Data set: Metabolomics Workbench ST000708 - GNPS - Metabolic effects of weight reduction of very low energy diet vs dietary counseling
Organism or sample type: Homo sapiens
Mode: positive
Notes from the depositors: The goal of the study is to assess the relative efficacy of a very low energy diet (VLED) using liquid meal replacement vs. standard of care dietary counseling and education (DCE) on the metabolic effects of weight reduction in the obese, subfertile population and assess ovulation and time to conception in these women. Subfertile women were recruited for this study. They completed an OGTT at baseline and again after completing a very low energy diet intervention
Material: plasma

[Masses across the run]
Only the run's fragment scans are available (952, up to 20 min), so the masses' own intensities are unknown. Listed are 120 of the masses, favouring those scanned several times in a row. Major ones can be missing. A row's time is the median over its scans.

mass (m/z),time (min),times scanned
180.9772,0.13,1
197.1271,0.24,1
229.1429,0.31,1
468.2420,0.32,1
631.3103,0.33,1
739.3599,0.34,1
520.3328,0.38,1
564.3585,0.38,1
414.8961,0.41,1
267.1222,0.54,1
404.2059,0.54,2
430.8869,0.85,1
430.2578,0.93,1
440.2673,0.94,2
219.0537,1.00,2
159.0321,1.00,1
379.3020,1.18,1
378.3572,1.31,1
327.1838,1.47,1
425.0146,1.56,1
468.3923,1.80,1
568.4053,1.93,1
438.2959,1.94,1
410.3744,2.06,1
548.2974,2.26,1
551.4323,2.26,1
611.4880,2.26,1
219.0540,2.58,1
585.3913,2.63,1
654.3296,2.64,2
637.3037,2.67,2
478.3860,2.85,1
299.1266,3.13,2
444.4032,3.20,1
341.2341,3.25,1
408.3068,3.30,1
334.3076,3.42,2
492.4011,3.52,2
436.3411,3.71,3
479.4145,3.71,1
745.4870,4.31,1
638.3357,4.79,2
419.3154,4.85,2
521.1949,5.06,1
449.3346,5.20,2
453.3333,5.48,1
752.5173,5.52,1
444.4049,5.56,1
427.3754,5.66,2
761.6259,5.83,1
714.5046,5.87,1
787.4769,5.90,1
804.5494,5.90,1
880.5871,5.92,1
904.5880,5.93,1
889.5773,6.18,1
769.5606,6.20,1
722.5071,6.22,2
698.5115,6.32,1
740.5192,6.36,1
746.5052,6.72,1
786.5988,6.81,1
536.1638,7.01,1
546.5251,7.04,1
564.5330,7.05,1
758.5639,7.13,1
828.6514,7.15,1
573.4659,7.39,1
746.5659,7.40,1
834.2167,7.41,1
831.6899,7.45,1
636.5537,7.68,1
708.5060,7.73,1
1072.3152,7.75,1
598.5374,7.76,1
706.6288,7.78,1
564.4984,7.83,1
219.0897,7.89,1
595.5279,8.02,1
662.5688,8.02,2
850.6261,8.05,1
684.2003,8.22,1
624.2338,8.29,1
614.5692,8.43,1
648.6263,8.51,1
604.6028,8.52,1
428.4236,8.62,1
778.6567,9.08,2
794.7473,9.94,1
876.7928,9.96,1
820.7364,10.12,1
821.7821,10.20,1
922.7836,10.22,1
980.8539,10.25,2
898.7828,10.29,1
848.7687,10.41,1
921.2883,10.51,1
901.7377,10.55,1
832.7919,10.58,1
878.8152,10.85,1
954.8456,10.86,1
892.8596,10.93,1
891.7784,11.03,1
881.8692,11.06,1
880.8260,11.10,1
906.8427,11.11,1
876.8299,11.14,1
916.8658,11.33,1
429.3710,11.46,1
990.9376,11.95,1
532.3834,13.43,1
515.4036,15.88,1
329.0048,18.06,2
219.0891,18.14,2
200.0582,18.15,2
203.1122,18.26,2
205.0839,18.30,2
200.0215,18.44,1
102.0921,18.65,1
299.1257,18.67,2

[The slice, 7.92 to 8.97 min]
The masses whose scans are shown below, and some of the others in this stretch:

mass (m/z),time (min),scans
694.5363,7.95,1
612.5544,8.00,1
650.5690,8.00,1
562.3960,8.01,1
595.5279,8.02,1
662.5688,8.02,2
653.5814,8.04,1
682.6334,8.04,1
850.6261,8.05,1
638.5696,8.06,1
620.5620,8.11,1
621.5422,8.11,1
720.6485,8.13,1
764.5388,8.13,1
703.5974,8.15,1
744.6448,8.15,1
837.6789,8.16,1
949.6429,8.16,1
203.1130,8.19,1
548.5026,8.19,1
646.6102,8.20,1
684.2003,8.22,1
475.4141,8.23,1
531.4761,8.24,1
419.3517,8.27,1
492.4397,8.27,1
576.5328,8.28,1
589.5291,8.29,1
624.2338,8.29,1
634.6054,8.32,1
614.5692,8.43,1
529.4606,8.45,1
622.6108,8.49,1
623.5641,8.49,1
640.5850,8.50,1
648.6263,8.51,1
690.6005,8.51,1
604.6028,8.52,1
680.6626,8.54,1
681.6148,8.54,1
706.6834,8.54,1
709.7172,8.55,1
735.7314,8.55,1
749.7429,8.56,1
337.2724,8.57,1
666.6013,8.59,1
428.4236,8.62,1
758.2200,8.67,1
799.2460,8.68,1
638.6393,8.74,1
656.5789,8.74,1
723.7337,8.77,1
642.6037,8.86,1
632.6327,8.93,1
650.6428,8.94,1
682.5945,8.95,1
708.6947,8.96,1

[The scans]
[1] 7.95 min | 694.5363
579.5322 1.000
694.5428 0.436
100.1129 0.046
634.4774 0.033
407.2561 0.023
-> The ion is C37H77NO8P+.

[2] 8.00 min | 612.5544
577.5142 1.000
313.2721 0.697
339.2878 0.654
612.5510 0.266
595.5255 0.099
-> diacylglycerol; DG 16:0_18:1; C37H70O5; [M+NH4]+. Double-bond positions are not determined.
Peak formulas, by exact mass:
  313.2721 C19H37O3+
  339.2878 C21H39O3+
  577.5142 C37H69O4+ (loss of H2O + NH3)
  595.5255 C37H71O5+ (loss of NH3)
  612.5510 C37H74NO5+ (precursor)

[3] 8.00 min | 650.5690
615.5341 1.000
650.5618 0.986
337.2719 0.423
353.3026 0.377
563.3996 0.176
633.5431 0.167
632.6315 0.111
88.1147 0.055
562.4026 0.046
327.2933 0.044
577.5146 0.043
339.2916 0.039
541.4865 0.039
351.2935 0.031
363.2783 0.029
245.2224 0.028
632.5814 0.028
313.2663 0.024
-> [M+NH4]+ of DG 18:2_19:1, C40H72O5 (rule-based lipid annotation).
Peak formulas, by exact mass:
  337.2719 C21H37O3+
  353.3026 C22H41O3+
  577.5146 C37H69O4+ (loss of C3H7NO)
  615.5341 C40H71O4+ (loss of H2O + NH3)
  633.5431 C40H73O5+ (loss of NH3)

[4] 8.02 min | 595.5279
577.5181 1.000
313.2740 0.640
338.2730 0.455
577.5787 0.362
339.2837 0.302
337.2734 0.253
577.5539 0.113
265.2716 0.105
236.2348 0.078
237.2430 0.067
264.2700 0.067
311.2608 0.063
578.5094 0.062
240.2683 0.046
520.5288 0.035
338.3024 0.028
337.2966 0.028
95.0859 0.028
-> Appears at about the same time as scan 2, and the two masses fit one molecule, C37H70O5, as [M+NH4]+ there and [M+H]+ here. The ion is then C37H71O5+.
Peak formulas, by exact mass:
  313.2740 C19H37O3+
  337.2734 C21H37O3+
  577.5181 C37H69O4+ (loss of H2O)

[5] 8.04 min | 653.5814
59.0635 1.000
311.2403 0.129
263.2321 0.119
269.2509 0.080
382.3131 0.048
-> The ion is C39H77N2O5+. Another ion of the same compound would help confirm this.

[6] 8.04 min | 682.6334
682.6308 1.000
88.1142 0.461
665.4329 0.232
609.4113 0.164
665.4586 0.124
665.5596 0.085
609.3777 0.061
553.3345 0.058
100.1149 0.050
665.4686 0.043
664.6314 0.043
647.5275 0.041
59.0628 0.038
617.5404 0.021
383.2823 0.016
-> The ion is C42H84NO5+. This scan alone may not settle the call.

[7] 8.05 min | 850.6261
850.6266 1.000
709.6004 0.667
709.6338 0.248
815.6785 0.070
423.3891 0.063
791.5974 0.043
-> Best ion formula, uncertain: C49H89NO8P+. (p = 0.82)

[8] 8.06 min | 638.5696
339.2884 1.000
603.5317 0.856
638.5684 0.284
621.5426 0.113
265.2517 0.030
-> The fragments point to diacylglycerol: DG 18:1_18:1, C39H72O5, [M+NH4]+.
Peak formulas, by exact mass:
  339.2884 C21H39O3+
  603.5317 C39H71O4+ (loss of H2O + NH3)
  621.5426 C39H73O5+ (loss of NH3)
  638.5684 C39H76NO5+ (precursor)

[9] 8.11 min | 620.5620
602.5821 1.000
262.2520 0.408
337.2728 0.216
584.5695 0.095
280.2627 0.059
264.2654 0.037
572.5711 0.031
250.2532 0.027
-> The ion is C39H74NO4+. Some main peaks are unassigned, so the spectrum may be mixed.

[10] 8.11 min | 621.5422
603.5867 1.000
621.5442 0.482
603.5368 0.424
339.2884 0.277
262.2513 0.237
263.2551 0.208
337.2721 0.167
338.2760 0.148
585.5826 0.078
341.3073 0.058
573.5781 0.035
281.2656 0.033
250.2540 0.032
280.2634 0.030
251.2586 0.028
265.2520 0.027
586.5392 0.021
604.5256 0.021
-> Appears at about the same time as scan 8, and the two masses fit one molecule, C39H72O5, as [M+NH4]+ there and [M+H]+ here. So this ion is probably C39H73O5+.

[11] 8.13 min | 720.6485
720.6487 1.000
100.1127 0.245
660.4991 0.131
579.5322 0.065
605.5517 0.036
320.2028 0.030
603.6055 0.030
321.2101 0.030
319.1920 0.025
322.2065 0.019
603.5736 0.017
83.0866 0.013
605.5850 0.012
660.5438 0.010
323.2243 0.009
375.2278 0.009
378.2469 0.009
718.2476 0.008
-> Best ion formula, uncertain: C45H86NO5+. This scan alone may not settle the call. (p = 0.77).
Ranked candidates for C45H85NO5 [M+H]+:
  CCCCCCCCC=CCCCCCCCC(=O)OCC(COCCN(CC)CC)OC(=O)CCCCCCCC=CCCCCCCCC 0.18
  other 0.82
Peak formulas, by exact mass:
  100.1127 C6H14N+
  579.5322 C37H71O4+ (loss of C8H15NO)
  603.6055 C41H79O2+ (loss of C4H7NO3)
  605.5850 C40H77O3+ (loss of C5H9NO2)
  720.6487 C45H86NO5+ (precursor)

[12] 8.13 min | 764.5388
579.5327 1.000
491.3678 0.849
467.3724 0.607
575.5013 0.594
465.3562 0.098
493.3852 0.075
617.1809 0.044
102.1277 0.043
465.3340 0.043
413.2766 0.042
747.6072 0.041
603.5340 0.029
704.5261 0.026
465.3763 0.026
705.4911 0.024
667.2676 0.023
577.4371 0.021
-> The ion is C40H79NO10P+. (p = 0.96). Class: Glycerophospholipids.
Peak formulas, by exact mass:
  102.1277 C6H16N+
  465.3340 C24H50O6P+
  465.3562 C28H49O5+
  467.3724 C28H51O5+
  493.3852 C30H53O5+
  575.5013 C37H67O4+
  579.5327 C37H71O4+ (loss of C3H8NO6P)

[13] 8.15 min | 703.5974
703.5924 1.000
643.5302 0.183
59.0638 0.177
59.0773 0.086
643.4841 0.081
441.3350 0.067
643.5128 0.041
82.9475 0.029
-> Best ion formula, uncertain: C43H79N2O5+. Another ion of the same compound would help confirm this.

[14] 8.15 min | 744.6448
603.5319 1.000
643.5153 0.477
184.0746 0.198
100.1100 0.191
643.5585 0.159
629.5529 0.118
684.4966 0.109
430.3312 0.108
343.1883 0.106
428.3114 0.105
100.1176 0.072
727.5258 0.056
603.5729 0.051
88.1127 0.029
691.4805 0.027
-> Best ion formula, uncertain: C47H86NO5+. This scan alone may not settle the call. (p = 0.74).
Peak formulas, by exact mass:
  184.0746 C12H10NO+
  343.1883 C21H27O4+
  430.3312 C27H44NO3+
  603.5319 C39H71O4+ (loss of C8H15NO)
  629.5529 C44H71NO+•

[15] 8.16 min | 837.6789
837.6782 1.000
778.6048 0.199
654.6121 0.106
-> Probably SM 42:1;O2, C47H95N2O6P, as [M+Na]+. (p = 0.86).
Peak formulas, by exact mass:
  654.6121 C42H81NNaO2+ (loss of C5H14NO4P)
  778.6048 C44H86NNaO6P+ (loss of C3H9N)
  837.6782 C47H95N2NaO6P+ (precursor)

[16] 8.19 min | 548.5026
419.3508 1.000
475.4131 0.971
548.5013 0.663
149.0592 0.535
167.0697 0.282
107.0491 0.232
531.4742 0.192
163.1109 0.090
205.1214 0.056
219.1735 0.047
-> The ion is C35H66NO3+. (p = 1.00). Class: Fatty Acyls.
Peak formulas, by exact mass:
  107.0491 C7H7O+
  149.0592 C9H9O2+
  163.1109 C11H15O+
  167.0697 C9H11O3+
  205.1214 C13H17O2+
  219.1735 C15H23O+
  419.3508 C27H47O3+ (loss of C8H19N)
  475.4131 C31H55O3+ (loss of C4H11N)
  531.4742 C35H63O3+ (loss of NH3)
  548.5013 C35H66NO3+ (precursor)

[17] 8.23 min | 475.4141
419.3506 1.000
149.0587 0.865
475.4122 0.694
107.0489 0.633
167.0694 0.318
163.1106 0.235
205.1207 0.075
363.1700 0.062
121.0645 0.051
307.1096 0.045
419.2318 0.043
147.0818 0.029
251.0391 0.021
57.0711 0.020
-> [M+H]+ of C31H54O3; a weak lead is octadecyl 3-(3-tert-butyl-4-hydroxyphenyl)propanoate, CCCCCCCCCCCCCCCCCCOC(=O)CCc1ccc(O)c(C(C)(C)C)c1 or something close to it. (p = 0.58). Class: Fatty Acyls.
Peak formulas, by exact mass:
  107.0489 C7H7O+
  121.0645 C8H9O+
  149.0587 C9H9O2+
  163.1106 C11H15O+
  167.0694 C9H11O3+
  205.1207 C13H17O2+
  419.3506 C27H47O3+ (loss of C4H8)
  475.4122 C31H55O3+ (precursor)

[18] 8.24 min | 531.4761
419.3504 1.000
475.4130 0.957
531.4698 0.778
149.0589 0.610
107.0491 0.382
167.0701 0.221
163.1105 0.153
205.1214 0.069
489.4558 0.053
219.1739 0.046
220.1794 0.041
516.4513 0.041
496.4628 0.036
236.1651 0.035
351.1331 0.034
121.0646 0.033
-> Mass differences fit C4H8 to 475.4130. By mass alone: 107.0491 C7H7O+.

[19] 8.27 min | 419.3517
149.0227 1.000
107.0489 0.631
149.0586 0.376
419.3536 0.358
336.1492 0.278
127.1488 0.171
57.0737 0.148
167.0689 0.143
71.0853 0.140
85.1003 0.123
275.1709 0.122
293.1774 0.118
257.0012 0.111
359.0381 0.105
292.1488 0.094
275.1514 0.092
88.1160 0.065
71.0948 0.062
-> Best ion formula, uncertain: C27H47O3+. Possibly formed in the source.

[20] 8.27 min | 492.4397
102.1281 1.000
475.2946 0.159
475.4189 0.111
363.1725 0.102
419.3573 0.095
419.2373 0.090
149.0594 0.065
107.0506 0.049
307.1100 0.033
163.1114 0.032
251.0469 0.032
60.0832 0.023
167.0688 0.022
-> Appears at about the same time as scan 17, and together they fit one molecule, C31H54O3, as [M+H]+ there and [M+NH4]+ here. The ion is then C31H58NO3+.
Peak formulas, by exact mass:
  149.0594 C9H9O2+

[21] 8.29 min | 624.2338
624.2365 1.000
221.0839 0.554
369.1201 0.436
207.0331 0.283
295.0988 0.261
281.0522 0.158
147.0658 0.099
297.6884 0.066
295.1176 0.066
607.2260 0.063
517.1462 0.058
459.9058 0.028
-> Likely siloxane background ion. (p = 0.95)

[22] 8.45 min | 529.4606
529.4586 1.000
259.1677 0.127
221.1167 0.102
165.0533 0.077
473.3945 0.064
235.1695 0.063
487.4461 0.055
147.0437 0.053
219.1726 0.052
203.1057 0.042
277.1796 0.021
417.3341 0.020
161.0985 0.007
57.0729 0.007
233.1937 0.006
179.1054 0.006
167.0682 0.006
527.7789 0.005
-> [M+H]+ of C35H60O3; a weak lead is CCCCCCCCCCCCCCCCCCOC(=O)C=Cc1cc(C(C)(C)C)c(O)c(C(C)(C)C)c1 or something close to it. (p = 0.64).
Peak formulas, by exact mass:
  147.0437 C9H7O2+
  165.0533 C9H9O3+
  179.1054 C11H15O2+
  203.1057 C13H15O2+
  219.1726 C15H23O+
  221.1167 C13H17O3+
  235.1695 C15H23O2+
  259.1677 C17H23O2+
  277.1796 C17H25O3+
  417.3341 C27H45O3+ (loss of C8H16)
  529.4586 C35H61O3+ (precursor)

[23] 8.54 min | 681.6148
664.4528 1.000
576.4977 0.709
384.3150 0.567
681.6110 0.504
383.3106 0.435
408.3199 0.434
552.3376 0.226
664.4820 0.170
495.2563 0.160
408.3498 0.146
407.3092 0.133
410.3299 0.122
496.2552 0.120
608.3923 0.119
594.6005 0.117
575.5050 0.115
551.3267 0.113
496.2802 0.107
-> Best ion formula, uncertain: C41H81N2O5+. Another ion of the same compound would help confirm this. Some main peaks are unassigned, so the spectrum may be mixed.

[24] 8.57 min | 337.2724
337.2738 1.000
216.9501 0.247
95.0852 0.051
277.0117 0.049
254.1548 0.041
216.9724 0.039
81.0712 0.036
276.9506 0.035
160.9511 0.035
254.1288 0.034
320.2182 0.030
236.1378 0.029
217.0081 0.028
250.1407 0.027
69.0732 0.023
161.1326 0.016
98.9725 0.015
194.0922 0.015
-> Best ion formula, uncertain: C21H37O3+.

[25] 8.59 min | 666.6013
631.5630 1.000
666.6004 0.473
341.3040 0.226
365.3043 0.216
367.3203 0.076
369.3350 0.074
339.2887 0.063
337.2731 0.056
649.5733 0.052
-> Lipid: DG 38:2 (C41H76O5, [M+NH4]+).
Peak formulas, by exact mass:
  337.2731 C21H37O3+
  339.2887 C21H39O3+
  341.3040 C21H41O3+
  365.3043 C23H41O3+
  367.3203 C23H43O3+
  369.3350 C23H45O3+
  631.5630 C41H75O4+ (loss of H2O + NH3)
  649.5733 C41H77O5+ (loss of NH3)
  666.6004 C41H80NO5+ (precursor)

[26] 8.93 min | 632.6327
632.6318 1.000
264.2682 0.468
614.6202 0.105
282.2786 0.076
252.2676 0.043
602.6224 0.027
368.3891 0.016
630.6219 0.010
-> The ion is C42H82NO2+. (p = 1.00). Class: Sphingolipids.
Peak formulas, by exact mass:
  252.2676 C17H34N+
  264.2682 C18H34N+
  282.2786 C18H36NO+
  602.6224 C41H80NO+ (loss of CH2O)
  614.6202 C42H80NO+ (loss of H2O)
  632.6318 C42H82NO2+ (precursor)

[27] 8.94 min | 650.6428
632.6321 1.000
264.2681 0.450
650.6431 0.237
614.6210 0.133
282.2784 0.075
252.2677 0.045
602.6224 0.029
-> [M+H]+ of Cer 18:1;O2/24:0, C42H83NO3 (rule-based lipid annotation). Double-bond positions are not determined.
Peak formulas, by exact mass:
  252.2677 C17H34N+
  264.2681 C18H34N+
  282.2784 C18H36NO+
  614.6210 C42H80NO+ (loss of 2 H2O)
  632.6321 C42H82NO2+ (loss of H2O)
  650.6431 C42H84NO3+ (precursor)

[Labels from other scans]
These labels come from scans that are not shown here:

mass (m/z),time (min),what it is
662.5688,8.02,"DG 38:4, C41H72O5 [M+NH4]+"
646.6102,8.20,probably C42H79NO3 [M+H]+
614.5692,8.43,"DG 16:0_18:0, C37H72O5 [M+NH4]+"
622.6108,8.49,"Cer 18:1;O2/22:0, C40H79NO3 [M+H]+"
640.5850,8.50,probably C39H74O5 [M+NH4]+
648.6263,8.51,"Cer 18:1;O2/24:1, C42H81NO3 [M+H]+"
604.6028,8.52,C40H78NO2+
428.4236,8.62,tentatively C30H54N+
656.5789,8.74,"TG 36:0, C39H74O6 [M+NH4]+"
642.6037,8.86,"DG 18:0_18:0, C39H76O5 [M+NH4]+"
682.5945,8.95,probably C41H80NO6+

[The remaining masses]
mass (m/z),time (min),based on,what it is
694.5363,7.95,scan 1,probably C37H77NO8P+
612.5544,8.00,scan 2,"DG 16:0_18:1, C37H70O5 [M+NH4]+"
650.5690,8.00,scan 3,"DG 18:2_19:1, C40H72O5 [M+NH4]+"
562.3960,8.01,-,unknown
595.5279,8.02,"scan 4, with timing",probably [M+H]+ of the molecule that gives 612.5544 (DG 16:0_18:1)
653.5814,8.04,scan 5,probably C39H77N2O5+
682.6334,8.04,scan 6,probably C42H84NO5+
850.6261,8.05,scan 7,tentatively C49H89NO8P+
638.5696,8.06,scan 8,"DG 18:1_18:1, C39H72O5 [M+NH4]+"
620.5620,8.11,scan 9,probably C39H74NO4+ (the spectrum may be mixed)
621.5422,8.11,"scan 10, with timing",probably [M+H]+ of the molecule that gives 638.5696 (DG 18:1_18:1)
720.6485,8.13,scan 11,tentatively C45H86NO5+
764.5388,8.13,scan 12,C40H79NO10P+
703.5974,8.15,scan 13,tentatively C43H79N2O5+
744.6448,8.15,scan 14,tentatively C47H86NO5+
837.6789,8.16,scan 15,"likely SM 42:1;O2, C47H95N2O6P [M+Na]+"
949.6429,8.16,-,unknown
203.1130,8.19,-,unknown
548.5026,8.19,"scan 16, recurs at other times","C35H66NO3+ (perhaps background, or a peak's tail)"
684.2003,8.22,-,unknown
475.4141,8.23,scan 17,"tentatively octadecyl 3-(3-tert-butyl-4-hydroxyphenyl)propanoate or an isomer, C31H54O3 [M+H]+, usually a lab contaminant"
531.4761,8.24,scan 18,unknown
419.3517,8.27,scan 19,tentatively C27H47O3+
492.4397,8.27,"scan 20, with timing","probably [M+NH4]+ of the molecule that gives 475.4141 (C31H54O3), usually a lab contaminant"
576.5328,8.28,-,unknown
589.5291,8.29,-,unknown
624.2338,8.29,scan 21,probably a siloxane background ion
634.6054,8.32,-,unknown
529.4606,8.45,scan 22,"tentatively CCCCCCCCCCCCCCCCCCOC(=O)C=Cc1cc(C(C)(C)C)c(O)c(C(C)(C)C)c1 or an isomer, C35H60O3 [M+H]+, usually a lab contaminant"
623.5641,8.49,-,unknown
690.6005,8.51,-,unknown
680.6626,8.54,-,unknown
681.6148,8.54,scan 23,tentatively C41H81N2O5+ (the spectrum may be mixed)
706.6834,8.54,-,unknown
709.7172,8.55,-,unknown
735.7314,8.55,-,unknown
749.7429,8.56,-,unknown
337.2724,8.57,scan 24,tentatively C21H37O3+
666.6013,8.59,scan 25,"DG 38:2, C41H76O5 [M+NH4]+"
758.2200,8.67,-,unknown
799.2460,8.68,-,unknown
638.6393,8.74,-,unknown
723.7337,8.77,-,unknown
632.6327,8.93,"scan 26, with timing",probably [M+H-H2O]+ of the molecule that gives 650.6428 (Cer 18:1;O2/24:0)
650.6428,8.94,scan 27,"Cer 18:1;O2/24:0, C42H83NO3 [M+H]+"
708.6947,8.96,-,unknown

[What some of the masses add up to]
- At 8.00 min, 2 masses probably come from one molecule, DG 16:0_18:1 (C37H70O5): 612.5544 [M+NH4]+ and 595.5279 [M+H]+.
- At 8.06 min, 2 masses probably come from one molecule, DG 18:1_18:1 (C39H72O5): 638.5696 [M+NH4]+ and 621.5422 [M+H]+.
- At 8.23 min, 2 masses probably come from one molecule, tentatively octadecyl 3-(3-tert-butyl-4-hydroxyphenyl)propanoate or an isomer (C31H54O3), usually a lab contaminant: 475.4141 [M+H]+ and 492.4397 [M+NH4]+.
- At 8.94 min, 2 masses probably come from one molecule, Cer 18:1;O2/24:0 (C42H83NO3): 650.6428 [M+H]+ and 632.6327 [M+H-H2O]+.